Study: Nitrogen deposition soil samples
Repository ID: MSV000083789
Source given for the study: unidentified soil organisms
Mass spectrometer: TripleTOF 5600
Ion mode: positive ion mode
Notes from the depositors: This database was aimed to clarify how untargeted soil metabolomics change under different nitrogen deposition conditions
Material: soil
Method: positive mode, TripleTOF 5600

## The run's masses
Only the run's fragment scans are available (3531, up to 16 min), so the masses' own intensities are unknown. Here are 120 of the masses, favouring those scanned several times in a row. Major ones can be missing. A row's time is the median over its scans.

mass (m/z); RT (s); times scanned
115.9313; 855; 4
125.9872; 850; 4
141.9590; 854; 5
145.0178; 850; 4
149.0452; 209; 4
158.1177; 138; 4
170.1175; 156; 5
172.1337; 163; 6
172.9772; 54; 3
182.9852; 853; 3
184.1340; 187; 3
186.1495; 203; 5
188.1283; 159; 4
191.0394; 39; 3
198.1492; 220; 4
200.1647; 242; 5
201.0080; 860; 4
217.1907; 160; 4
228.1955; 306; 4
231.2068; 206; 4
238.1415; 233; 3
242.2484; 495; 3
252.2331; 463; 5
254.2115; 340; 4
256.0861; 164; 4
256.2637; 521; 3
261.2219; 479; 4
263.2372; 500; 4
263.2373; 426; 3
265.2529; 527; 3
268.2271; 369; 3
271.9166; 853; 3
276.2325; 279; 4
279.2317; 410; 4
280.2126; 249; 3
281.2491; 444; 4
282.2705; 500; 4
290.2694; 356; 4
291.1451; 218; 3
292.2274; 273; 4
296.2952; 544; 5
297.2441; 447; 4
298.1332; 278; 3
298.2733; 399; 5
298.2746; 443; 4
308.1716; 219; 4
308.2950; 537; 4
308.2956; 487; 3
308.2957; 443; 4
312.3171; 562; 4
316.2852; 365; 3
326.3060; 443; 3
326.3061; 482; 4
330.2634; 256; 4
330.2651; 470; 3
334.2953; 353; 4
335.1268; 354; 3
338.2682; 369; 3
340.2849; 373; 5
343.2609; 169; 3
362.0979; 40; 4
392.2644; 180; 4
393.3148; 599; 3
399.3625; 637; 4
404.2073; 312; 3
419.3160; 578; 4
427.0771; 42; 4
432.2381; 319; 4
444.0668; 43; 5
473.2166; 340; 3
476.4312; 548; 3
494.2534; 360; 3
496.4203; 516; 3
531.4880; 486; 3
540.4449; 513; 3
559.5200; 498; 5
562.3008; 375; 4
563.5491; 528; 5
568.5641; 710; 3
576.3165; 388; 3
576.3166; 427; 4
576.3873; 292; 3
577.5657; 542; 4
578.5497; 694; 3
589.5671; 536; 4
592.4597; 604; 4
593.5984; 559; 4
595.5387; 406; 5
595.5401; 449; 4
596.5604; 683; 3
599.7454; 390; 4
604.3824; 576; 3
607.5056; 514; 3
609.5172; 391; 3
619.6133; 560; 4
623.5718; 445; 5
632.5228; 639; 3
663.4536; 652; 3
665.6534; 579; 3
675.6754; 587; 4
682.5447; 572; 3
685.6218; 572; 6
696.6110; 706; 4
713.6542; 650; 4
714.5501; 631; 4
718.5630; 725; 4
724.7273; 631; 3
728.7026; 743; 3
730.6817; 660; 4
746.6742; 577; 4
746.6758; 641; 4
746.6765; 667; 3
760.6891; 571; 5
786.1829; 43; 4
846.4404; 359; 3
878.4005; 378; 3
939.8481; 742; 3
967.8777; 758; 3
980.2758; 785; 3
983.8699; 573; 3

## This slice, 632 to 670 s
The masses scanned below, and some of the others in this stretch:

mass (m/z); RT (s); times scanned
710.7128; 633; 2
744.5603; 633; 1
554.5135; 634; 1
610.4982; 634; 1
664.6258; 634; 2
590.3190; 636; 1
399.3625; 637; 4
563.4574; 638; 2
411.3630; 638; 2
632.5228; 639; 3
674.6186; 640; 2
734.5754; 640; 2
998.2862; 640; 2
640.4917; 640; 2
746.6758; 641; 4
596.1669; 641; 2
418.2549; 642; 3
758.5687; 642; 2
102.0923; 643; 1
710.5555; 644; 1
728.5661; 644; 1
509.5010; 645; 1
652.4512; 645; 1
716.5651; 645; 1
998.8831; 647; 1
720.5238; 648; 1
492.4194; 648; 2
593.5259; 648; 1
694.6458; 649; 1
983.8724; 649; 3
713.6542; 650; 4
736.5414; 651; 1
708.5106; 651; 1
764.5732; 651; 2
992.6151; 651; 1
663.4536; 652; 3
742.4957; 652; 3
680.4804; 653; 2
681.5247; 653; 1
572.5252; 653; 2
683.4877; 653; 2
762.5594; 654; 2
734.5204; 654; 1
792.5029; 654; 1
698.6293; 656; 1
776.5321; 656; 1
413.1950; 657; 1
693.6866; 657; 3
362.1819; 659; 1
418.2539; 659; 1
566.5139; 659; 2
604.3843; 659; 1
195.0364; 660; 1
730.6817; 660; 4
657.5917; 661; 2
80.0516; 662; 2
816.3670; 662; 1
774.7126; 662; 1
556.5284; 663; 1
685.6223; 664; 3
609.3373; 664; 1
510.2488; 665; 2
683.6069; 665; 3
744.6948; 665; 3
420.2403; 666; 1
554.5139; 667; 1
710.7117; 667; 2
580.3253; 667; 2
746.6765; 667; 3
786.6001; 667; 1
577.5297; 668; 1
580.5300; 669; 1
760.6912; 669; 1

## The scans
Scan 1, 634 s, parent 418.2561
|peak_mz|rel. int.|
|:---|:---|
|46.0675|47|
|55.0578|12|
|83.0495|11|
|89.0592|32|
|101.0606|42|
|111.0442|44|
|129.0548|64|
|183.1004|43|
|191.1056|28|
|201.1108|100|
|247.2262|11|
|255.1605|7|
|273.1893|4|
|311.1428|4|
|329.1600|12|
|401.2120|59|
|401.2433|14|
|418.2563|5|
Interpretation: Small ions: 101.0606 C5H9O2+, 89.0592 C4H9O2+. Often a marker: 89.0592 (polyethylene glycol unit); isomers are possible.

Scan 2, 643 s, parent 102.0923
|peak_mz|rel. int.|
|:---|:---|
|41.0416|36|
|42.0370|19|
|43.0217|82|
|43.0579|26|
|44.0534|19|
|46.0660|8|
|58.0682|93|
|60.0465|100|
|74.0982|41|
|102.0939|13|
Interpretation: Neutral losses: CO to 74.0982, C3H6 to 60.0465. Small ions: 46.0660 C2H8N+.

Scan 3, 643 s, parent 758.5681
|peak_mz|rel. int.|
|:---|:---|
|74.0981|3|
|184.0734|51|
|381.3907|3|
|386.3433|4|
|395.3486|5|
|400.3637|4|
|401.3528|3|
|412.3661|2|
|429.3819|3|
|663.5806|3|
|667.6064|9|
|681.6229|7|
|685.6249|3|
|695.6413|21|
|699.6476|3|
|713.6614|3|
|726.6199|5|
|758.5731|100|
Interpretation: Level 3: PC 34:2 | C42H80NO8P | [M+H]+. Sum composition; the individual chains are not resolved.
Peak formulas, by exact mass: m/z 184.0734 C5H15NO4P+; m/z 386.3433 C26H44NO+; m/z 758.5731 C42H81NO8P+ precursor

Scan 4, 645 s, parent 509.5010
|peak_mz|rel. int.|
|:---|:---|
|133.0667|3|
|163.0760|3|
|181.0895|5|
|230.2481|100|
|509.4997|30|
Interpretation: Candidate ion formulas, none certain: C32H65N2O2+ 0.24.

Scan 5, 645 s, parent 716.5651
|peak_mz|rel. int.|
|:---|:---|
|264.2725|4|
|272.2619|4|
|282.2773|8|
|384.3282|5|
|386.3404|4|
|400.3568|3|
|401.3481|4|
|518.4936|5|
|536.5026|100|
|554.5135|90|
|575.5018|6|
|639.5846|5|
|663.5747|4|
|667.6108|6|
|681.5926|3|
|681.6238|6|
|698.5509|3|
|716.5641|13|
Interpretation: The ion is C40H78NO9+. Confidence 0.99. Likely class: Sphingolipids.
Peak formulas, by exact mass: m/z 384.3282 C26H42NO+; m/z 518.4936 C34H64NO2+; m/z 536.5026 C34H66NO3+; m/z 554.5135 C34H68NO4+; m/z 575.5018 C37H67O4+; m/z 716.5641 C40H78NO9+ precursor

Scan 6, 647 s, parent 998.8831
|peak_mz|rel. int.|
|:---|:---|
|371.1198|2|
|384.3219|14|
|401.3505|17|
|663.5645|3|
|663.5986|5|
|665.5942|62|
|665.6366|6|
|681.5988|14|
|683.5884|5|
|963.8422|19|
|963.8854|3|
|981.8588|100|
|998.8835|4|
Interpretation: Neutral losses: NH3 to 981.8588, H2O + NH3 to 963.8422.

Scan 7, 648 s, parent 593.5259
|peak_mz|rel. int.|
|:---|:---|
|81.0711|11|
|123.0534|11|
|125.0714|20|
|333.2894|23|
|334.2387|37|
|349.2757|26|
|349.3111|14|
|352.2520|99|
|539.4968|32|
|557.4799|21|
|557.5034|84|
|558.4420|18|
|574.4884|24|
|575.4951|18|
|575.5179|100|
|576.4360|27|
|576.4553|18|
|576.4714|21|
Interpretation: Neutral losses: H2O to 575.5179, 2 H2O to 557.5034, 3 H2O to 539.4968. Candidate ion formulas, none certain: C36H69N2O4+ 0.87. If right, neutral C36H68N2O4, [M+H]+. Under C36H69N2O4+: assigned ions: 575.5179 C36H67N2O3+, 557.5034 C36H65N2O2+, 539.4968 C36H63N2O+, 352.2520 C20H34NO4+, 349.3111 C23H41O2+, 349.2757 C22H37O3+, 333.2894 C21H37N2O+, 125.0714 C6H9N2O+, 81.0711 C6H9+.

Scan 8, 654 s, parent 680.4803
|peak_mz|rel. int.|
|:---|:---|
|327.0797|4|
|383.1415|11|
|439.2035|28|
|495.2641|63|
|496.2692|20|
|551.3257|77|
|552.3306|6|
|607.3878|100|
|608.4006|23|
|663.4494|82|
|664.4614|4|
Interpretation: Likely Tris(2,4-di-tert-butylphenyl)phosphate, CC(C)(C)c1ccc(OP(=O)(Oc2ccc(C(C)(C)C)cc2C(C)(C)C)Oc2ccc(C(C)(C)C)cc2C(C)(C)C)c(C(C)(C)C)c1 (C42H63O4P, [M+NH4]+). Confidence 0.71. Likely class: Organic phosphoric acids and derivatives.
Peak formulas, by exact mass: m/z 383.1415 C22H24O4P+; m/z 439.2035 C26H32O4P+; m/z 495.2641 C30H40O4P+; m/z 551.3257 C34H48O4P+; m/z 607.3878 C38H56O4P+ (loss of C4H11N); m/z 608.4006 C38H57O4P+•
Structure candidates for C42H63O4P [M+NH4]+, most likely first: 0.71 Tris(2,4-di-tert-butylphenyl)phosphate, CC(C)(C)c1ccc(OP(=O)(Oc2ccc(C(C)(C)C)cc2C(C)(C)C)Oc2ccc(C(C)(C)C)cc2C(C)(C)C)c(C(C)(C)C)c1; 0.04 tris(3,5-ditert-butylphenyl) phosphate, CC(C)(C)c1cc(OP(=O)(Oc2cc(C(C)(C)C)cc(C(C)(C)C)c2)Oc2cc(C(C)(C)C)cc(C(C)(C)C)c2)cc(C(C)(C)C)c1; 0.25 something else

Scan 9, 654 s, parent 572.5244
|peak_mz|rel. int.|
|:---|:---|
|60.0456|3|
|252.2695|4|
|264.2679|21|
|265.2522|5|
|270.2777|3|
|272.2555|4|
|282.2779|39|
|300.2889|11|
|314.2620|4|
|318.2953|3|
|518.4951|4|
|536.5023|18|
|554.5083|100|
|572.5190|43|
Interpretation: The ion is C34H70NO5+.

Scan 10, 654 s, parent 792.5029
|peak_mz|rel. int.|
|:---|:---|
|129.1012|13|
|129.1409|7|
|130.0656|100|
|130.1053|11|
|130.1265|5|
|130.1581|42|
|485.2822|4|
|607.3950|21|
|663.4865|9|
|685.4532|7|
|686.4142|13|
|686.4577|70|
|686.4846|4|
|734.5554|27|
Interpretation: Small ions: 130.1581 C8H20N+, 130.0656 C9H8N+. Often a marker: 130.0656 (indole methylene); isomers are possible.

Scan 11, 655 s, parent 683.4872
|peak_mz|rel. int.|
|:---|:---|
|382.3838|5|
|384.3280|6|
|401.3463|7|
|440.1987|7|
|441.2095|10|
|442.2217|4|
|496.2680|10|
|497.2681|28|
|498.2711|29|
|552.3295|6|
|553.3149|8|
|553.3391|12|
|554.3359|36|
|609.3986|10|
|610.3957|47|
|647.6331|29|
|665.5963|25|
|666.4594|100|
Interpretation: Neutral losses: NH3 to 666.4594. Candidate ion formulas, none certain: C37H67N2O9+ 0.28.

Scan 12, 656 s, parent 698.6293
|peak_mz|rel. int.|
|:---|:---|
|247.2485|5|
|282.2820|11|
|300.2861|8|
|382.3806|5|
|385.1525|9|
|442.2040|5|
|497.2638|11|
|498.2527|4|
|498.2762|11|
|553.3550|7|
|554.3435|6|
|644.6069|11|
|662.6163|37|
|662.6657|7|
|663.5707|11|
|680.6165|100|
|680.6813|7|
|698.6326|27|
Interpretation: Ion C42H84NO6+, likely [M+H]+ of C42H83NO6; structure open. Confidence 0.83.
Peak formulas, by exact mass: m/z 282.2820 C18H36NO+; m/z 680.6165 C42H82NO5+ (loss of H2O); m/z 698.6326 C42H84NO6+ precursor

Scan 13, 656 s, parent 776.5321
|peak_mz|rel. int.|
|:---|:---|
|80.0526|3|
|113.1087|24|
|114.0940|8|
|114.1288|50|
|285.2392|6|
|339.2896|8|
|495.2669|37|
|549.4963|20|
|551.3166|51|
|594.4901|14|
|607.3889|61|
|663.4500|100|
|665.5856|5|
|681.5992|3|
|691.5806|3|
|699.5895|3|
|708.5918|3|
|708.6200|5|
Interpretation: Small ions: 114.1288 C7H16N+, 113.1087 C6H13N2+.

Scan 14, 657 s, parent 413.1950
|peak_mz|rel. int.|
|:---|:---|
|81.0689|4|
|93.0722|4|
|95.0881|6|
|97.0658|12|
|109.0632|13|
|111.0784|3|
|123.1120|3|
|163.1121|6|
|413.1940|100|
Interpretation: Ion C22H30NaO6+, likely [M+Na]+ of C22H30O6; structure open. Another ion of the same compound would help confirm this. Confidence 0.84.
Peak formulas, by exact mass: m/z 97.0658 C6H9O+; m/z 109.0632 C5H10NaO+; m/z 111.0784 C5H12NaO+; m/z 163.1121 C11H15O+; m/z 413.1940 C22H30NaO6+ precursor

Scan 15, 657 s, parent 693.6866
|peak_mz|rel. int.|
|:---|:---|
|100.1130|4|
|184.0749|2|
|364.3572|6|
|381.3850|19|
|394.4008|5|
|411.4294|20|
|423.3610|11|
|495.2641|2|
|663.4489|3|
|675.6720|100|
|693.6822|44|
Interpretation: Tentative composition C44H89N2O3+. A better scan would help confirm this.

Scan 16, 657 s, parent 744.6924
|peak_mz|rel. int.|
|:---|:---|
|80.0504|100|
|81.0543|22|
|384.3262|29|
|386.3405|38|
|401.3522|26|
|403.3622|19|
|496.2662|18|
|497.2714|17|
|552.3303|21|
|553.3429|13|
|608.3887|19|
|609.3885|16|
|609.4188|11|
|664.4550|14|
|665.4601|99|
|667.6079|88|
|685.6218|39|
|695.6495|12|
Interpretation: Neutral losses: C3H9N to 685.6218. Small ions: 80.0504 C5H6N+.

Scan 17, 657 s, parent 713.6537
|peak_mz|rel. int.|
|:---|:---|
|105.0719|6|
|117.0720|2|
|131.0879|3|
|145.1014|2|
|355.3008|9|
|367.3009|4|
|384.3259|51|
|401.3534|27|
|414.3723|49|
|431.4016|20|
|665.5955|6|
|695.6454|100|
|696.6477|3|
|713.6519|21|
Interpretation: Tentative composition C46H85N2O3+. Confidence 0.65.
Peak formulas, by exact mass: m/z 355.3008 C25H39O+; m/z 367.3009 C26H39O+; m/z 384.3259 C26H42NO+; m/z 401.3534 C26H45N2O+; m/z 414.3723 C28H48NO+; m/z 431.4016 C28H51N2O+; m/z 665.5955 C44H77N2O2+; m/z 695.6454 C46H83N2O2+ (loss of H2O); m/z 713.6519 C46H85N2O3+ precursor

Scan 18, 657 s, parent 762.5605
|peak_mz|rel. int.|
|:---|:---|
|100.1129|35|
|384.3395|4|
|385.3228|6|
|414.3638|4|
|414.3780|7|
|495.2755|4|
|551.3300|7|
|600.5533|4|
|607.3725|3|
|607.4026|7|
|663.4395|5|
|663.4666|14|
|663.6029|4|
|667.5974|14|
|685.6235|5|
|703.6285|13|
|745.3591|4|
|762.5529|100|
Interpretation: Small ions: 100.1129 C6H14N+.

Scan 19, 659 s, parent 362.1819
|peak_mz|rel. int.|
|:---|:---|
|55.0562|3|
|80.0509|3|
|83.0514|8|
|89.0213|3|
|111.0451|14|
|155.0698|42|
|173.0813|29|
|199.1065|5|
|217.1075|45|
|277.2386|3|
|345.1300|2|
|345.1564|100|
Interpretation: [M+NH4]+ of C16H24O8; best candidate, uncertain: 1,4,11,14-tetraoxacycloicosane-5,10,15,20-tetrone, O=C1CCCCC(=O)OCCOC(=O)CCCCC(=O)OCCO1. Confidence 0.54. Likely class: Carboxylic acids and derivatives.
Peak formulas, by exact mass: m/z 111.0451 C6H7O2+; m/z 155.0698 C8H11O3+; m/z 173.0813 C8H13O4+; m/z 217.1075 C10H17O5+; m/z 345.1564 C16H25O8+ (loss of NH3)
Structure candidates for C16H24O8 [M+NH4]+, most likely first: 0.54 1,4,11,14-tetraoxacycloicosane-5,10,15,20-tetrone, O=C1CCCCC(=O)OCCOC(=O)CCCCC(=O)OCCO1; 0.03 1,6,11,16-tetraoxacycloicosane-2,5,12,15-tetrone, O=C1CCC(=O)OCCCCOC(=O)CCC(=O)OCCCCO1; 0.43 something else

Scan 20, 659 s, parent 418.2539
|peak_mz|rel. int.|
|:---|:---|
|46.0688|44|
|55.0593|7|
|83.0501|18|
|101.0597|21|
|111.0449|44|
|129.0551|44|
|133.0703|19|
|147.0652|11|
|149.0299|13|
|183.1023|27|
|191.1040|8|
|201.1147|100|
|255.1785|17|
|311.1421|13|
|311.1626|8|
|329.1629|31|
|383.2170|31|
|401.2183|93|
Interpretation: Neutral losses: H2O + NH3 to 383.2170. Small ions: 83.0501 C5H7O+.

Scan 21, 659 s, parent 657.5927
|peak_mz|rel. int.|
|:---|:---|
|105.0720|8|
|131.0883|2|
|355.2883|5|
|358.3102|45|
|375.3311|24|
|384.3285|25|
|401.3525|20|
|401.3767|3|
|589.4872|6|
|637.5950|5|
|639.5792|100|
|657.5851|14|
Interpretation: Ion C42H77N2O3+, likely [M+H]+ of C42H76N2O3; structure open. Confidence 0.84. Likely class: Fatty Acyls.
Peak formulas, by exact mass: m/z 358.3102 C24H40NO+; m/z 384.3285 C26H42NO+; m/z 401.3525 C26H45N2O+; m/z 639.5792 C42H75N2O2+ (loss of H2O)

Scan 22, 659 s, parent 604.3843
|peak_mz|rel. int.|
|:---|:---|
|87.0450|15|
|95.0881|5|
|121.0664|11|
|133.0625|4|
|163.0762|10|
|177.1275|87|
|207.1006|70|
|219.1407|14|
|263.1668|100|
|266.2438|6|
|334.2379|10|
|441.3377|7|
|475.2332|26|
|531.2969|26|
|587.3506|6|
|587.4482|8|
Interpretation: The ion is C34H54NO8+. Confidence 0.98. Likely class: Benzene and substituted derivatives.
Peak formulas, by exact mass: m/z 87.0450 C4H7O2+; m/z 121.0664 C8H9O+; m/z 163.0762 C10H11O2+; m/z 177.1275 C12H17O+; m/z 207.1006 C12H15O3+; m/z 334.2379 C20H32NO3+; m/z 441.3377 C29H45O3+; m/z 475.2332 C26H35O8+; m/z 531.2969 C30H43O8+ (loss of C4H11N)

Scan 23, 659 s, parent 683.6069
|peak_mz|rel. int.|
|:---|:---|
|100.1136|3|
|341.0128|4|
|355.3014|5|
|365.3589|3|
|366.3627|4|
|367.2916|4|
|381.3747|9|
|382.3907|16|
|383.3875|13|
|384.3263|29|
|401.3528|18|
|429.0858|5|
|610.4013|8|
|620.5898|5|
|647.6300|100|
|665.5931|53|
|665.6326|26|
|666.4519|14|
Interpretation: Tentative composition C44H79N2O3+. Another ion of the same compound would help confirm this.

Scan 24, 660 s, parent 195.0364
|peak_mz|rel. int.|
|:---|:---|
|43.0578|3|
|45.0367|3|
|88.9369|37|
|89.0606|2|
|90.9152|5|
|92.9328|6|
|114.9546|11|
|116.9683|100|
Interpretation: Likely inorganic or metal-containing ion. Confidence 0.80.

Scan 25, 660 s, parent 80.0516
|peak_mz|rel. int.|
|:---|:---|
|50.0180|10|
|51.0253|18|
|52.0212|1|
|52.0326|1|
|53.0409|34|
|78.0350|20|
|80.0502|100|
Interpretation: The ion is C5H6N+.

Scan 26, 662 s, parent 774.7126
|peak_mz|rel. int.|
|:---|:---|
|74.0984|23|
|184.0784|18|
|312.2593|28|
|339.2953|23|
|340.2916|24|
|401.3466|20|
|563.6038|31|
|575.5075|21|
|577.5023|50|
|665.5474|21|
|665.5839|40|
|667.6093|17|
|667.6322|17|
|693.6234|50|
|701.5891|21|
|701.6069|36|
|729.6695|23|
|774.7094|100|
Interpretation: No annotation.

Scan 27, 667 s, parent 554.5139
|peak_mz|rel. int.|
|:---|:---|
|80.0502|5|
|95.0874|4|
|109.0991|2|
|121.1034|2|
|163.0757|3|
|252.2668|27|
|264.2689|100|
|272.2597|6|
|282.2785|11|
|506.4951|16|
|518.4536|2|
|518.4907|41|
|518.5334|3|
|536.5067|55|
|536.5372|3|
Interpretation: Ion C34H68NO4+, likely [M+H]+ of C34H67NO4; structure open. Confidence 0.97.
Peak formulas, by exact mass: m/z 80.0502 C5H6N+; m/z 264.2689 C18H34N+; m/z 272.2597 C16H34NO2+; m/z 282.2785 C18H36NO+; m/z 506.4951 C33H64NO2+ (loss of CH4O2); m/z 518.4907 C34H64NO2+ (loss of 2 H2O); m/z 536.5067 C34H66NO3+ (loss of H2O)

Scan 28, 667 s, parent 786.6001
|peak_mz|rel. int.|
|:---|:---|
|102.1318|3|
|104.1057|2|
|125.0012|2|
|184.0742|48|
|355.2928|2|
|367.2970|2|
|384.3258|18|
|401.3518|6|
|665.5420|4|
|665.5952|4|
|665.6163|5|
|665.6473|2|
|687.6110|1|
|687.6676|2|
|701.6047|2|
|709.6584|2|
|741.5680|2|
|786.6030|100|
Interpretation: Lipid: PC 36:2 (C44H84NO8P, [M+H]+).
Peak formulas, by exact mass: m/z 184.0742 C5H15NO4P+; m/z 384.3258 C26H42NO+; m/z 665.6473 C43H85O4+; m/z 786.6030 C44H85NO8P+ precursor

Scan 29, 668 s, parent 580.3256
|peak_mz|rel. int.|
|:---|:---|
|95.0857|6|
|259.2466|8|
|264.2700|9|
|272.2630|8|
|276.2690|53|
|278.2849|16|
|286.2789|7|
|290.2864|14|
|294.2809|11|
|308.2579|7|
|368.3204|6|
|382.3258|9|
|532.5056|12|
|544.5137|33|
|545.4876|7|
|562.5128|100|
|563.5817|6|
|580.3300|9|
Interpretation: Small ions: 95.0857 C7H11+.

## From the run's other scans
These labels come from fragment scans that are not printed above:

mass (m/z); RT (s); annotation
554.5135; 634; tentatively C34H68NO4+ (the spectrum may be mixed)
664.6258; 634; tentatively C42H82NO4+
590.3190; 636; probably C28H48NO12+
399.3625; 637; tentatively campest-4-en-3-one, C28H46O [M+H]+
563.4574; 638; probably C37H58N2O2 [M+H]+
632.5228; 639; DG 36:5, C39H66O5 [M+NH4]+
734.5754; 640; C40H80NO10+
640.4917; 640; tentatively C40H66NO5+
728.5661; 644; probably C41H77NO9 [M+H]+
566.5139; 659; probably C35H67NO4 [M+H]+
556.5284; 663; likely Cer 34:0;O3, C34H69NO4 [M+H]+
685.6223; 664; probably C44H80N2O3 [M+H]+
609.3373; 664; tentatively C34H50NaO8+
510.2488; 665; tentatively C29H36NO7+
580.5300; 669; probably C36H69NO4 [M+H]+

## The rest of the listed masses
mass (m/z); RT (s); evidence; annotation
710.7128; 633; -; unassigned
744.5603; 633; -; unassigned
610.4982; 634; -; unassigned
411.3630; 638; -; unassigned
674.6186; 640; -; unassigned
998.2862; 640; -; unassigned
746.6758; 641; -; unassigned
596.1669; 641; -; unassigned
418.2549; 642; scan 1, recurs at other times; unassigned (perhaps background, or a peak's tail)
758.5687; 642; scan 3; PC 34:2, C42H80NO8P [M+H]+
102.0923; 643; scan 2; unassigned
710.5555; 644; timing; probably [M+H-H2O]+ of the molecule that gives 728.5661 (C41H77NO9)
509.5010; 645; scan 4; unassigned
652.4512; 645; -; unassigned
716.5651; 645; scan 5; C40H78NO9+
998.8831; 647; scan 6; unassigned
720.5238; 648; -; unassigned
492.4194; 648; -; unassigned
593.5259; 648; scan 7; unassigned
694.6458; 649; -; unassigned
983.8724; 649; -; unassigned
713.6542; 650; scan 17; tentatively C46H85N2O3+
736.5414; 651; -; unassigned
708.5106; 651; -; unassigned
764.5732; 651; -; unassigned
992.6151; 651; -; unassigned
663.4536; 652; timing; probably [M+H]+ of the molecule that gives 680.4804 (likely Tris(2,4-di-tert-butylphenyl)phosphate), usually a lab contaminant
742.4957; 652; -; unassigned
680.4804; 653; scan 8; likely Tris(2,4-di-tert-butylphenyl)phosphate, C42H63O4P [M+NH4]+, usually a lab contaminant
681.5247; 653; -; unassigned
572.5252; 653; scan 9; probably C34H70NO5+
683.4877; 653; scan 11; unassigned
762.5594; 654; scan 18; unassigned
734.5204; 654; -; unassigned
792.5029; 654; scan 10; unassigned
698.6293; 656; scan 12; probably C42H83NO6 [M+H]+
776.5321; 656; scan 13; unassigned
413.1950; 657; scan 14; probably C22H30O6 [M+Na]+
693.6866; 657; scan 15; tentatively C44H89N2O3+
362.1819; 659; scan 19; tentatively 1,4,11,14-tetraoxacycloicosane-5,10,15,20-tetrone, C16H24O8 [M+NH4]+, usually a lab contaminant
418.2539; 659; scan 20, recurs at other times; unassigned (perhaps background, or a peak's tail)
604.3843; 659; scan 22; C34H54NO8+
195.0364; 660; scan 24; probably an inorganic or metal-containing ion
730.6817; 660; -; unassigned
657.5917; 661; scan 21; probably C42H76N2O3 [M+H]+
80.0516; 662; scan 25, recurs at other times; probably C5H6N+ (perhaps background, or a peak's tail)
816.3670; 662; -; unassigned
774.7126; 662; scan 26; unassigned
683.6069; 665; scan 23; tentatively C44H79N2O3+
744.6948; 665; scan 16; unassigned
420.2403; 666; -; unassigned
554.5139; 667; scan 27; probably C34H67NO4 [M+H]+
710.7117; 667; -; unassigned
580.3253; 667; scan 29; unassigned
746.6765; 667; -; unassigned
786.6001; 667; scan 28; PC 36:2, C44H84NO8P [M+H]+
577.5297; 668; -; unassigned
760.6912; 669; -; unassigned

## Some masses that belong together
- At 644 s, 2 masses probably come from one molecule, C41H77NO9: 728.5661 [M+H]+ and 710.5555 [M+H-H2O]+.
- At 653 s, 2 masses probably come from one molecule, likely Tris(2,4-di-tert-butylphenyl)phosphate (C42H63O4P), usually a lab contaminant: 680.4804 [M+NH4]+ and 663.4536 [M+H]+.